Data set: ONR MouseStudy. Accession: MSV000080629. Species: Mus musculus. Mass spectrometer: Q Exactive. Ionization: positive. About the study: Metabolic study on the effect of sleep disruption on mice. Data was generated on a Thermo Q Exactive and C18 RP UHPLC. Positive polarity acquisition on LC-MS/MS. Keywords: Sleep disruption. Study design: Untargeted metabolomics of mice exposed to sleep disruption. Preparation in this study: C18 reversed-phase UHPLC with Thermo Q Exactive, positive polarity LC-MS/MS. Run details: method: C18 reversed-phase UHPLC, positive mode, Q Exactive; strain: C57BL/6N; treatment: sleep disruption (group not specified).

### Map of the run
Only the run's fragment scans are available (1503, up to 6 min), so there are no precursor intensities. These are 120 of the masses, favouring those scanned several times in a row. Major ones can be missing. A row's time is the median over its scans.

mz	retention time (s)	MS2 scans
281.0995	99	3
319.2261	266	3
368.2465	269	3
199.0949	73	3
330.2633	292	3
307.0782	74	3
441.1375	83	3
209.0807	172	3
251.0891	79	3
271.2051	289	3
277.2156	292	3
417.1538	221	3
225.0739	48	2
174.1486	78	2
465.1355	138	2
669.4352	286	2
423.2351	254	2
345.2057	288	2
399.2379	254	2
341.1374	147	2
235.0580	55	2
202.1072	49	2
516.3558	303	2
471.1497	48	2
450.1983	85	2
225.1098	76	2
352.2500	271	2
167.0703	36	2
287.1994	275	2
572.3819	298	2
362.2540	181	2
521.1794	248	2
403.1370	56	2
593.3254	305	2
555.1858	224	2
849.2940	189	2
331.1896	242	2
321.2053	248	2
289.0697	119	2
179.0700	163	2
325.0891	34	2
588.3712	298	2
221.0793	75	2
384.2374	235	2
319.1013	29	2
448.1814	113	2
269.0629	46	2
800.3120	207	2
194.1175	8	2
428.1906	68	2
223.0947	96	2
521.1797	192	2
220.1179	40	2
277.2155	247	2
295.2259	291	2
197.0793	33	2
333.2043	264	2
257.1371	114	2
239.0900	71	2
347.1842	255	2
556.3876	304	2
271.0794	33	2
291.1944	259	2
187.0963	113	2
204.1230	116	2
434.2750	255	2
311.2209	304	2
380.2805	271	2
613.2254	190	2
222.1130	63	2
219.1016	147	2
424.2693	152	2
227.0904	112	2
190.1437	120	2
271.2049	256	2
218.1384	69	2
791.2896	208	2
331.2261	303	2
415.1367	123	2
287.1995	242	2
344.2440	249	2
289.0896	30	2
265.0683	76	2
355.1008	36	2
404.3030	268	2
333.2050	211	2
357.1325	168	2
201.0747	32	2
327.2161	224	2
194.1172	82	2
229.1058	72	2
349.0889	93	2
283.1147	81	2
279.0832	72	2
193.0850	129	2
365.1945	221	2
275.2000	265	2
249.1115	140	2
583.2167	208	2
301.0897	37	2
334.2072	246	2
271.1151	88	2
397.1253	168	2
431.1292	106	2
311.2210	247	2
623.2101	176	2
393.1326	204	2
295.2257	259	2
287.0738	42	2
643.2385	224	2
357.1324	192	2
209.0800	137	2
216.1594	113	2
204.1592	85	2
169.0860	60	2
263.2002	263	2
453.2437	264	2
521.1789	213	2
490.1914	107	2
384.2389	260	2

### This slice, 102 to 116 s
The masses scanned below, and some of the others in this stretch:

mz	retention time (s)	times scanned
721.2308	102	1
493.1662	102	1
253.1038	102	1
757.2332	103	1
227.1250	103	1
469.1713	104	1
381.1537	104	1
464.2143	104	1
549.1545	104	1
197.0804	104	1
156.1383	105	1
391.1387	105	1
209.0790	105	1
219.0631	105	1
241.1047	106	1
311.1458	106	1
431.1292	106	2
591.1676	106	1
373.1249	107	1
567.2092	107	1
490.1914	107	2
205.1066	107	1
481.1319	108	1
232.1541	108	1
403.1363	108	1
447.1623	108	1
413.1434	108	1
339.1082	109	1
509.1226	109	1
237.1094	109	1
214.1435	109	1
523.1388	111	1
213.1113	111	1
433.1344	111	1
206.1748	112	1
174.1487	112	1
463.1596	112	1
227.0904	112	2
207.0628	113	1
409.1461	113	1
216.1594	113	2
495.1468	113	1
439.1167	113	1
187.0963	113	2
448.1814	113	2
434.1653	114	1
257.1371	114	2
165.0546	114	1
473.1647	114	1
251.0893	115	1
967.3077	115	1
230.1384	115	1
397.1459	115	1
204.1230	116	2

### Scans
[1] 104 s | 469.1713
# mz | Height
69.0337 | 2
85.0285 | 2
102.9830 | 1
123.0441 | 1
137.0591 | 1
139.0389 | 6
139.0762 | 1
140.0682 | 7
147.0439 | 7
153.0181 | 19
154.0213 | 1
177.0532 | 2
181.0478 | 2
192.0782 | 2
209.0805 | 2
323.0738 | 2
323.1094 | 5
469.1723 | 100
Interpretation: Small ions: 139.0762 C8H11O2+, 85.0285 C4H5O2+.

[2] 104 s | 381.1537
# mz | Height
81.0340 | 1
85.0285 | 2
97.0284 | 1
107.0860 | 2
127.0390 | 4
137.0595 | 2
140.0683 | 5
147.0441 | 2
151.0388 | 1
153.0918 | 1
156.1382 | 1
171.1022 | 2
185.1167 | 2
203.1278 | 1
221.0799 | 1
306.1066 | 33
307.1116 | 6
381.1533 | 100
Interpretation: Small ions: 171.1022 C9H15O3+, 85.0285 C4H5O2+.

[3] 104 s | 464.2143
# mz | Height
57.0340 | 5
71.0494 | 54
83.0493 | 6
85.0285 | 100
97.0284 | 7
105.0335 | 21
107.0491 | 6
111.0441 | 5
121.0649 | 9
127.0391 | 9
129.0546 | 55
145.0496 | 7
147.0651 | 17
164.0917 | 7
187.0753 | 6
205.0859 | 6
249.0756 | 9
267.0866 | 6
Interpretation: Ion C20H34NO11+, likely [M+NH4]+ of C20H30O11; structure open. Estimated probability 0.97. Class: Organooxygen compounds.
Fragment ions:
  57.0340 C3H5O+
  71.0494 C4H7O+
  83.0493 C5H7O+
  85.0285 C4H5O2+
  97.0284 C5H5O2+
  105.0335 C7H5O+
  107.0491 C7H7O+
  111.0441 C6H7O2+
  121.0649 C8H9O+
  127.0391 C6H7O3+
  129.0546 C6H9O3+
  145.0496 C6H9O4+
  147.0651 C6H11O4+
  164.0917 C6H14NO4+
  187.0753 C12H11O2+
  205.0859 C12H13O3+
  249.0756 C13H13O5+
Candidates for C20H30O11 [M+NH4]+, with the chance of each:
  crosatoside B, CC1OC(OC2C(OCCc3ccc(O)cc3)OC(CO)C(O)C2O)C(O)C(O)C1O: 0.08
  CC1OC(OCC2OC(Oc3ccc(CCO)cc3)C(O)C(O)C2O)C(O)C(O)C1O: 0.07
  CC1OC(OCC2OC(OCCc3ccc(O)cc3)C(O)C(O)C2O)C(O)C(O)C1O: 0.05
  none of these: 0.80

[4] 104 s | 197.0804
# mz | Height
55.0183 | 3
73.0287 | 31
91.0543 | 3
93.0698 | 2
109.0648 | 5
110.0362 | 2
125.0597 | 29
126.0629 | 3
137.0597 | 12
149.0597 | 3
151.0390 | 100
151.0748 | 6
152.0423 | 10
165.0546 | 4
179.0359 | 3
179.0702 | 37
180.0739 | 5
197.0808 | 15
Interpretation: Ion formula C10H13O4+; adduct and structure open. Estimated probability 1.00. Class: Organooxygen compounds.
Fragment ions:
  73.0287 C3H5O2+
  109.0648 C7H9O+
  125.0597 C7H9O2+
  137.0597 C8H9O2+
  151.0390 C8H7O3+
  151.0748 C9H11O2+
  165.0546 C9H9O3+
  179.0702 C10H11O3+
  197.0808 C10H13O4+ (precursor)

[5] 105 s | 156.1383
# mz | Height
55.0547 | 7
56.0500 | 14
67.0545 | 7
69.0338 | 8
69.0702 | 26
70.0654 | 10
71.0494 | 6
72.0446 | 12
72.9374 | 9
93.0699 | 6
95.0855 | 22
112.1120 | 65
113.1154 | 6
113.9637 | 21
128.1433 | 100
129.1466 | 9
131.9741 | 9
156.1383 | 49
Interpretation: Ion C9H18NO+, likely [M+H]+ of C9H17NO; structure open. Estimated probability 0.73.
Fragment ions:
  55.0547 C4H7+
  56.0500 C3H6N+
  67.0545 C5H7+
  69.0338 C4H5O+
  69.0702 C5H9+
  70.0654 C4H8N+
  71.0494 C4H7O+
  72.0446 C3H6NO+
  93.0699 C7H9+
  95.0855 C7H11+
  112.1120 C7H14N+
  128.1433 C8H18N+
  156.1383 C9H18NO+ (precursor)

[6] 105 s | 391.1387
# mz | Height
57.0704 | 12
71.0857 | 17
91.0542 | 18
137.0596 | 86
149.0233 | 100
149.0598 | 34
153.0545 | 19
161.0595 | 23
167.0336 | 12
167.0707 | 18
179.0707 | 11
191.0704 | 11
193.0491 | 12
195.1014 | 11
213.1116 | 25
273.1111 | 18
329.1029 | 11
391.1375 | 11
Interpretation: Ion formula probably C20H23O8+. The call may need more than this one scan. Estimated probability 0.62.
Fragment ions:
  57.0704 C4H9+
  71.0857 C5H11+
  91.0542 C7H7+
  137.0596 C8H9O2+
  149.0233 C8H5O3+
  149.0598 C9H9O2+
  153.0545 C8H9O3+
  161.0595 C10H9O2+
  167.0336 C8H7O4+
  167.0707 C9H11O3+
  179.0707 C10H11O3+
  191.0704 C11H11O3+
  193.0491 C10H9O4+
  195.1014 C11H15O3+
  213.1116 C11H17O4+
  273.1111 C16H17O4+
  329.1029 C18H17O6+
  391.1375 C20H23O8+ (precursor)

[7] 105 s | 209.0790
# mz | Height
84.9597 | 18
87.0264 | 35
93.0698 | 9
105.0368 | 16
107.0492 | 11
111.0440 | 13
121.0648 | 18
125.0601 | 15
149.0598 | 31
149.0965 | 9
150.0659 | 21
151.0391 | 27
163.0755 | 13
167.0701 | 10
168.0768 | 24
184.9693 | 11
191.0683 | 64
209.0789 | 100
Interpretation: Mass differences fit H2O to 191.0683. Small ions: 125.0601 C7H9O2+, 93.0698 C7H9+.

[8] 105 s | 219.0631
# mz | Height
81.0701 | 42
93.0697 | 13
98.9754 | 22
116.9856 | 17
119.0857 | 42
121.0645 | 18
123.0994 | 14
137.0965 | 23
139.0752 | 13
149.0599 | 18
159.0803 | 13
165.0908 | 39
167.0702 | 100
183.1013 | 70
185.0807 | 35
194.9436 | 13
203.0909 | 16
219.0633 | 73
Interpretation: Ion formula probably C10H12NaO4+. This ion alone may not settle the call. Estimated probability 0.79.
Fragment ions:
  81.0701 C6H9+
  93.0697 C7H9+
  121.0645 C8H9O+
  139.0752 C8H11O2+
  149.0599 C9H9O2+
  167.0702 C9H11O3+
  219.0633 C10H12NaO4+ (precursor)

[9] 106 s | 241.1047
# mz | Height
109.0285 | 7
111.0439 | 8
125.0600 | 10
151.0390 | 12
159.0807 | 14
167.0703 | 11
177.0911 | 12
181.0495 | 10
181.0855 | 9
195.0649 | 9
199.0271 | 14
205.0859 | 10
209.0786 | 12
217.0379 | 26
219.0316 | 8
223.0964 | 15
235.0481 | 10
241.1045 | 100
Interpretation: Mass differences fit CH4O to 209.0786.

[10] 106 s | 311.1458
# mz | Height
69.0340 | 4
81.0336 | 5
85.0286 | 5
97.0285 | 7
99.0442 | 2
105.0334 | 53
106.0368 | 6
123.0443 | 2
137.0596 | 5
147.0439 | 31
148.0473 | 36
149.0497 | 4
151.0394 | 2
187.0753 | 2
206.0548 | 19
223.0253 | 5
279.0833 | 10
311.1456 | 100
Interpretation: Small ions: 85.0286 C4H5O2+, 69.0340 C4H5O+.

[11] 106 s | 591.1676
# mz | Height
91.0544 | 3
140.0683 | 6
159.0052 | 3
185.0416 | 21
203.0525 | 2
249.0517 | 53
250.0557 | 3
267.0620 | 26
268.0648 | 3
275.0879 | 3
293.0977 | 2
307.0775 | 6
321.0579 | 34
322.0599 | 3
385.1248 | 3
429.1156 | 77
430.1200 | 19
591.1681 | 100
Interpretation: [M+Na]+ of C26H32O14; a weak lead is O=C(OCc1ccccc1)c1c(OC2OC(CO)C(O)C(O)C2O)cccc1OC1OC(CO)C(O)C(O)C1O or something close to it. Estimated probability 0.51. Class: Organooxygen compounds.
Fragment ions:
  185.0416 C6H10NaO5+
  249.0517 C14H10NaO3+
  267.0620 C14H12NaO4+
  307.0775 C13H16NaO7+
  321.0579 C13H14NaO8+
  429.1156 C20H22NaO9+
  591.1681 C26H32NaO14+ (precursor)
Candidates for C26H32O14 [M+Na]+, with the chance of each:
  O=C(OCc1ccccc1)c1c(OC2OC(CO)C(O)C(O)C2O)cccc1OC1OC(CO)C(O)C(O)C1O: 0.23
  O=C(OCc1ccccc1)c1cccc(OC2OC(CO)C(O)C(O)C2O)c1OC1OC(CO)C(O)C(O)C1O: 0.11
  none of these: 0.66

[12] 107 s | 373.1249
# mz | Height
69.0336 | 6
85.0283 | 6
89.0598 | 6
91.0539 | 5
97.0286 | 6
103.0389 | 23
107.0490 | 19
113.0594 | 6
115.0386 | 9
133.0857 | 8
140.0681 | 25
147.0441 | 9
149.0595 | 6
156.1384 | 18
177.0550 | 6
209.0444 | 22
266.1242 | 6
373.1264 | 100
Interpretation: Small ions: 115.0386 C5H7O3+, 103.0389 C4H7O3+, 91.0539 C7H7+, 89.0598 C4H9O2+, 85.0283 C4H5O2+.

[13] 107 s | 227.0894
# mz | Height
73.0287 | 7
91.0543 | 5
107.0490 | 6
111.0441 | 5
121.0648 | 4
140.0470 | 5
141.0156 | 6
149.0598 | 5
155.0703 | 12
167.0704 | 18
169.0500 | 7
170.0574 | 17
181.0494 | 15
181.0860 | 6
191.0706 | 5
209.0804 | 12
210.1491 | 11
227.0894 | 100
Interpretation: Mass differences fit H2O to 209.0804. Formula candidates: C11H15O5+ 0.83. If right, neutral C11H14O5, [M+H]+. Assuming C11H15O5+: fragments: 209.0804 C11H13O4+, 191.0706 C11H11O3+, 181.0860 C10H13O3+, 181.0494 C9H9O4+, 169.0500 C8H9O4+, 167.0704 C9H11O3+, 155.0703 C8H11O3+, 149.0598 C9H9O2+, 121.0648 C8H9O+, 111.0441 C6H7O2+, 107.0490 C7H7O+, 91.0543 C7H7+, 73.0287 C3H5O2+.

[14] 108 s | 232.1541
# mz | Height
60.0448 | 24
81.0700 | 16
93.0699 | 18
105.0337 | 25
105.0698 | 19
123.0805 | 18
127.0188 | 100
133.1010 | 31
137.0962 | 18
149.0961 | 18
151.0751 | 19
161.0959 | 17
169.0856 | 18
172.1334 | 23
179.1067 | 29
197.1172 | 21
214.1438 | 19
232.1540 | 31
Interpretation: Ion formula C11H22NO4+; adduct and structure open. Estimated probability 0.90.
Fragment ions:
  60.0448 C2H6NO+
  81.0700 C6H9+
  93.0699 C7H9+
  105.0337 C7H5O+
  105.0698 C8H9+
  123.0805 C8H11O+
  133.1010 C10H13+
  137.0962 C9H13O+
  149.0961 C10H13O+
  151.0751 C9H11O2+
  161.0959 C11H13O+
  169.0856 C9H13O3+
  172.1334 C9H18NO2+
  179.1067 C11H15O2+
  197.1172 C11H17O3+
  214.1438 C11H20NO3+
  232.1540 C11H22NO4+ (precursor)

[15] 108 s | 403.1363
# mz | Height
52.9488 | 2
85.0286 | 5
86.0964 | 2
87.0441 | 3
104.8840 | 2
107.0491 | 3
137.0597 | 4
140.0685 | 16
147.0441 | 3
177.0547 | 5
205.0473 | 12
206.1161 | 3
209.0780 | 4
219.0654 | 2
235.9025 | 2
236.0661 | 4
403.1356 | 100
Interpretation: Small ions: 87.0441 C4H7O2+, 86.0964 C5H12N+, 85.0286 C4H5O2+.

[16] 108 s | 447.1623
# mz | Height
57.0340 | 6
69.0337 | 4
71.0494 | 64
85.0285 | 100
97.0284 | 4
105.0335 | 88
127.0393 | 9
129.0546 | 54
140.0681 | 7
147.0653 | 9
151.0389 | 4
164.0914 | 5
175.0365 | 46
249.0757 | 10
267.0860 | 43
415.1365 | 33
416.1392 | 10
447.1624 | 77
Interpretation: Ion formula probably C21H28NaO9+. Estimated probability 0.66.
Fragment ions:
  57.0340 C3H5O+
  69.0337 C4H5O+
  71.0494 C4H7O+
  85.0285 C4H5O2+
  97.0284 C5H5O2+
  105.0335 C7H5O+
  127.0393 C6H7O3+
  129.0546 C6H9O3+
  147.0653 C6H11O4+
  151.0389 C8H7O3+
  175.0365 C8H8NaO3+
  249.0757 C13H13O5+
  267.0860 C13H15O6+
  415.1365 C20H24NaO8+
  447.1624 C21H28NaO9+ (precursor)

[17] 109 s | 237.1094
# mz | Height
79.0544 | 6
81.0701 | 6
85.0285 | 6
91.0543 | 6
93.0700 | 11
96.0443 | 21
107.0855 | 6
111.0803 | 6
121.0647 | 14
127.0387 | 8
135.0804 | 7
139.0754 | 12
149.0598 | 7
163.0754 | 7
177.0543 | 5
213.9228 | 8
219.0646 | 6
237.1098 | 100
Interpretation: Ion formula probably C11H18NaO4+. This ion alone may not settle the call. Estimated probability 0.86.
Fragment ions:
  79.0544 C6H7+
  81.0701 C6H9+
  85.0285 C4H5O2+
  91.0543 C7H7+
  93.0700 C7H9+
  107.0855 C8H11+
  111.0803 C7H11O+
  121.0647 C8H9O+
  127.0387 C6H7O3+
  135.0804 C9H11O+
  139.0754 C8H11O2+
  149.0598 C9H9O2+
  163.0754 C10H11O2+
  237.1098 C11H18NaO4+ (precursor)

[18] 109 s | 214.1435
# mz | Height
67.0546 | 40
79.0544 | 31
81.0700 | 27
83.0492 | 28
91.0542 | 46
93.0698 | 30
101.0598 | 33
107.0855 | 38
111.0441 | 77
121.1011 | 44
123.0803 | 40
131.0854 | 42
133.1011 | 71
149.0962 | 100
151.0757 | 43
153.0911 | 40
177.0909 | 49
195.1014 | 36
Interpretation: Ion formula probably C11H20NO3+. Estimated probability 0.86.
Fragment ions:
  67.0546 C5H7+
  79.0544 C6H7+
  81.0700 C6H9+
  83.0492 C5H7O+
  91.0542 C7H7+
  93.0698 C7H9+
  101.0598 C5H9O2+
  107.0855 C8H11+
  111.0441 C6H7O2+
  121.1011 C9H13+
  123.0803 C8H11O+
  131.0854 C10H11+
  133.1011 C10H13+
  149.0962 C10H13O+
  151.0757 C9H11O2+
  153.0911 C9H13O2+

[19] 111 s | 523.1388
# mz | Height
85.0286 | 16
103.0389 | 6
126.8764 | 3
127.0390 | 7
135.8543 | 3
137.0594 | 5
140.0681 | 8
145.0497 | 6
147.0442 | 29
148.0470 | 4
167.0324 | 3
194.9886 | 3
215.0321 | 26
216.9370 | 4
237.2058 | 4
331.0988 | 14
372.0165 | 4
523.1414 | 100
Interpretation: Small ions: 103.0389 C4H7O3+, 85.0286 C4H5O2+.

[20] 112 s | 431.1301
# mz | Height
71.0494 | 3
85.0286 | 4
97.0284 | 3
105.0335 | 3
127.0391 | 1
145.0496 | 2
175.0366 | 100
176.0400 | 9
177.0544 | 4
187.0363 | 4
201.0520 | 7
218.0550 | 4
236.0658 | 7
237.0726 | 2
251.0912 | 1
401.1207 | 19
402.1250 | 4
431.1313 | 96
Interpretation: Ion C20H24NaO9+, likely [M+Na]+ of C20H24O9; structure open. Estimated probability 0.86.
Fragment ions:
  175.0366 C8H8NaO3+
  187.0363 C9H8NaO3+
  201.0520 C10H10NaO3+
  401.1207 C19H22NaO8+
  431.1313 C20H24NaO9+ (precursor)
Candidates for C20H24O9 [M+Na]+, with the chance of each:
  COc1cc(C(=O)C(CO)Oc2ccc(C(O)C(O)CO)cc2OC)ccc1O (in silico): 0.15
  none of these: 0.85

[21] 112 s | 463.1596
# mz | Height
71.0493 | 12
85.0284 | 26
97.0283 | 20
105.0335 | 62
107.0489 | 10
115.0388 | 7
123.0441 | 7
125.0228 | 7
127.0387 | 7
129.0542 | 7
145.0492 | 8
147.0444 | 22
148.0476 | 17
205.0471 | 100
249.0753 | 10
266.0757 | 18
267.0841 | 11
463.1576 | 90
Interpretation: Ion formula probably C23H27O10+. Estimated probability 0.51.
Fragment ions:
  71.0493 C4H7O+
  85.0284 C4H5O2+
  97.0283 C5H5O2+
  105.0335 C7H5O+
  107.0489 C7H7O+
  115.0388 C5H7O3+
  123.0441 C7H7O2+
  125.0228 C6H5O3+
  127.0387 C6H7O3+
  129.0542 C6H9O3+
  145.0492 C6H9O4+
  147.0444 C9H7O2+
  249.0753 C13H13O5+
  463.1576 C23H27O10+ (precursor)

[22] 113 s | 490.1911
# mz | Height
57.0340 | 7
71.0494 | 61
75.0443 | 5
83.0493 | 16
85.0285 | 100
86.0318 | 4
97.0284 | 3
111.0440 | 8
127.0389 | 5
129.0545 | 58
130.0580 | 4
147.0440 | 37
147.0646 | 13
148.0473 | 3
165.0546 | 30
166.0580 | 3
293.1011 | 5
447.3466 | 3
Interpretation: Ion C21H32NO12+, likely [M+NH4]+ of C21H28O12; structure open. Estimated probability 0.99.
Fragment ions:
  57.0340 C3H5O+
  71.0494 C4H7O+
  75.0443 C3H7O2+
  83.0493 C5H7O+
  85.0285 C4H5O2+
  111.0440 C6H7O2+
  127.0389 C6H7O3+
  129.0545 C6H9O3+
  147.0440 C9H7O2+
  147.0646 C6H11O4+
  165.0546 C9H9O3+
  293.1011 C15H17O6+

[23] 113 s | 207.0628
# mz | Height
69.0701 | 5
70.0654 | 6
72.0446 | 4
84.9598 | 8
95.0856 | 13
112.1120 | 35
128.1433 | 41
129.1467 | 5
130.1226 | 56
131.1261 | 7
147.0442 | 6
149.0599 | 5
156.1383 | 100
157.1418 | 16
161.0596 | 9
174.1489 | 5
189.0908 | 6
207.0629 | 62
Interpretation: Ion formula C9H12NaO4+; adduct and structure open. This scan alone may not settle the call. Some main peaks are unassigned, so the spectrum may be mixed.

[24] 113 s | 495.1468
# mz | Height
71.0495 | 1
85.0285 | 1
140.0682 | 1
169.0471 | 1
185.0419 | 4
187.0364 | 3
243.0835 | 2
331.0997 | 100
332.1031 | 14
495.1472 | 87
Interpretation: [M+Na]+ of C21H28O12; a weak lead is CC1OC(OCC2OC(OC(=O)C=Cc3ccc(O)cc3)C(O)C(O)C2O)C(O)C(O)C1O or something close to it. Estimated probability 0.51.
Fragment ions:
  185.0419 C6H10NaO5+
  331.0997 C12H20NaO9+
  495.1472 C21H28NaO12+ (precursor)
Candidates for C21H28O12 [M+Na]+, with the chance of each:
  CC1OC(OCC2OC(OC(=O)C=Cc3ccc(O)cc3)C(O)C(O)C2O)C(O)C(O)C1O: 0.31
  none of these: 0.69

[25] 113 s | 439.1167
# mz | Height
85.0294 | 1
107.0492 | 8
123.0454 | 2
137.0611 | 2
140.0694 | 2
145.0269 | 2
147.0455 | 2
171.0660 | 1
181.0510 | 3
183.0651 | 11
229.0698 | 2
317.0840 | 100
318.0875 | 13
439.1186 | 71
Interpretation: [M+Na]+ of C18H24O11; a weak lead is O=C(OC1OC(COC2OCC(O)C(O)C2O)C(O)C(O)C1O)c1ccccc1 or something close to it. Estimated probability 0.51. Class: Organooxygen compounds.
Fragment ions:
  107.0492 C7H7O+
  183.0651 C9H11O4+
  317.0840 C11H18NaO9+
  439.1186 C18H24NaO11+ (precursor)
Candidates for C18H24O11 [M+Na]+, with the chance of each:
  O=C(OC1OC(COC2OCC(O)C(O)C2O)C(O)C(O)C1O)c1ccccc1: 0.31
  Paeonicluside, O=Cc1ccccc1OC1OC(COC2OCC(O)C(O)C2O)C(O)C(O)C1O: 0.05
  O=C(OC1OC(COC2OCC(O)(CO)C2O)C(O)C(O)C1O)c1ccccc1 (in silico): 0.04
  none of these: 0.60

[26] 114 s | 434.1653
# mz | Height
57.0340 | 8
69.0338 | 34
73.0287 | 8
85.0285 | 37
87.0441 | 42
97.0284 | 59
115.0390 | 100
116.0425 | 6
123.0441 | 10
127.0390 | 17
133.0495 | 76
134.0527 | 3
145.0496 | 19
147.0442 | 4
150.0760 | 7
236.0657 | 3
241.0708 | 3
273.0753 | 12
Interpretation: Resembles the [M+NH4]+ spectrum of Darendoside A (OCC1OC(OCCc2ccc(O)cc2)C(OC2OCC(O)(CO)C2O)C(O)C1O, m/z 450.1970); the precursor differs by -CH4. Ion C18H28NO11+, neutral C18H24O11. The formula is firmer than the structure.
Fragment ions:
  57.0340 C3H5O+
  69.0338 C4H5O+
  73.0287 C3H5O2+
  85.0285 C4H5O2+
  87.0441 C4H7O2+
  97.0284 C5H5O2+
  115.0390 C5H7O3+
  127.0390 C6H7O3+
  133.0495 C5H9O4+
  145.0496 C6H9O4+
  147.0442 C9H7O2+
  150.0760 C5H12NO4+

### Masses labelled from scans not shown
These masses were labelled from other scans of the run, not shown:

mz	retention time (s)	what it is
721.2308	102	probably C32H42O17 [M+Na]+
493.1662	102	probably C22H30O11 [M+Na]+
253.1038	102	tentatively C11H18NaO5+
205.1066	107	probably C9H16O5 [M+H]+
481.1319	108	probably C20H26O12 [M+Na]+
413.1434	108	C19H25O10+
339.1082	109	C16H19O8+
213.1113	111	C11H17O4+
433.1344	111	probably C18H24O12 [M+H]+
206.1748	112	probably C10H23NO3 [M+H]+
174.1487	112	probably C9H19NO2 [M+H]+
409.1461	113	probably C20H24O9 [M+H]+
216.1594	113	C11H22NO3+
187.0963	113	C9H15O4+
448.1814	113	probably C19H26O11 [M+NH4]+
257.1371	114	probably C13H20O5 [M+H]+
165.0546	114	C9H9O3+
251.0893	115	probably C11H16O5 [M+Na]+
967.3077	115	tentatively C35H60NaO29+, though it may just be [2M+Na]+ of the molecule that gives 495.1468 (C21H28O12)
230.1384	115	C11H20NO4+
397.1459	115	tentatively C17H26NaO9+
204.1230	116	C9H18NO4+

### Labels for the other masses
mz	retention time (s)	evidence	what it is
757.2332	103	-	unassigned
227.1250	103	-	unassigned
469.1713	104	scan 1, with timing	probably [M+Na]+ of the molecule that gives 464.2143 (C20H30O11)
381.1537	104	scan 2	unassigned
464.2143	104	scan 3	probably C20H30O11 [M+NH4]+
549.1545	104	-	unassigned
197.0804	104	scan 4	C10H13O4+
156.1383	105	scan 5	probably C9H17NO [M+H]+
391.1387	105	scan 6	tentatively C20H23O8+
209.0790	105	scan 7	unassigned
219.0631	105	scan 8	tentatively C10H12NaO4+
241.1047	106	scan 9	unassigned
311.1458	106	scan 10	unassigned
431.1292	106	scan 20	probably C20H24O9 [M+Na]+
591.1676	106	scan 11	tentatively O=C(OCc1ccccc1)c1c(OC2OC(CO)C(O)C(O)C2O)cccc1OC1OC(CO)C(O)C(O)C1O or an isomer, C26H32O14 [M+Na]+
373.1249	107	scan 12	unassigned
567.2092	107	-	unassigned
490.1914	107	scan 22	probably C21H28O12 [M+NH4]+
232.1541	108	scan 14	C11H22NO4+
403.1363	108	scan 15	unassigned
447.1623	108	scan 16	tentatively C21H28NaO9+
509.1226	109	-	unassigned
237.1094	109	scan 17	tentatively C11H18NaO4+
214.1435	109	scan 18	tentatively C11H20NO3+
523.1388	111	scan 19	unassigned
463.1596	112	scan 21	tentatively C23H27O10+
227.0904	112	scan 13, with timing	probably [M+Na]+ of the molecule that gives 205.1066 (C9H16O5)
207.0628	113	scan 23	probably C9H12NaO4+ (the spectrum may be mixed)
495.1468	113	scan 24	tentatively CC1OC(OCC2OC(OC(=O)C=Cc3ccc(O)cc3)C(O)C(O)C2O)C(O)C(O)C1O or an isomer, C21H28O12 [M+Na]+
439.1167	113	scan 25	tentatively O=C(OC1OC(COC2OCC(O)C(O)C2O)C(O)C(O)C1O)c1ccccc1 or an isomer, C18H24O11 [M+Na]+
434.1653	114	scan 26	probably C18H24O11 [M+NH4]+
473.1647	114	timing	probably [M+H]+ of the molecule that gives 495.1468 (C21H28O12)

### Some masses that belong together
- At 104 s, 2 masses probably come from one molecule, C20H30O11: 464.2143 [M+NH4]+ and 469.1713 [M+Na]+.
- At 107 s, 2 masses probably come from one molecule, C9H16O5: 205.1066 [M+H]+ and 227.0904 [M+Na]+.
- At 113 s, 2 masses probably come from one molecule, tentatively CC1OC(OCC2OC(OC(=O)C=Cc3ccc(O)cc3)C(O)C(O)C2O)C(O)C(O)C1O or an isomer (C21H28O12): 495.1468 [M+Na]+ and 473.1647 [M+H]+.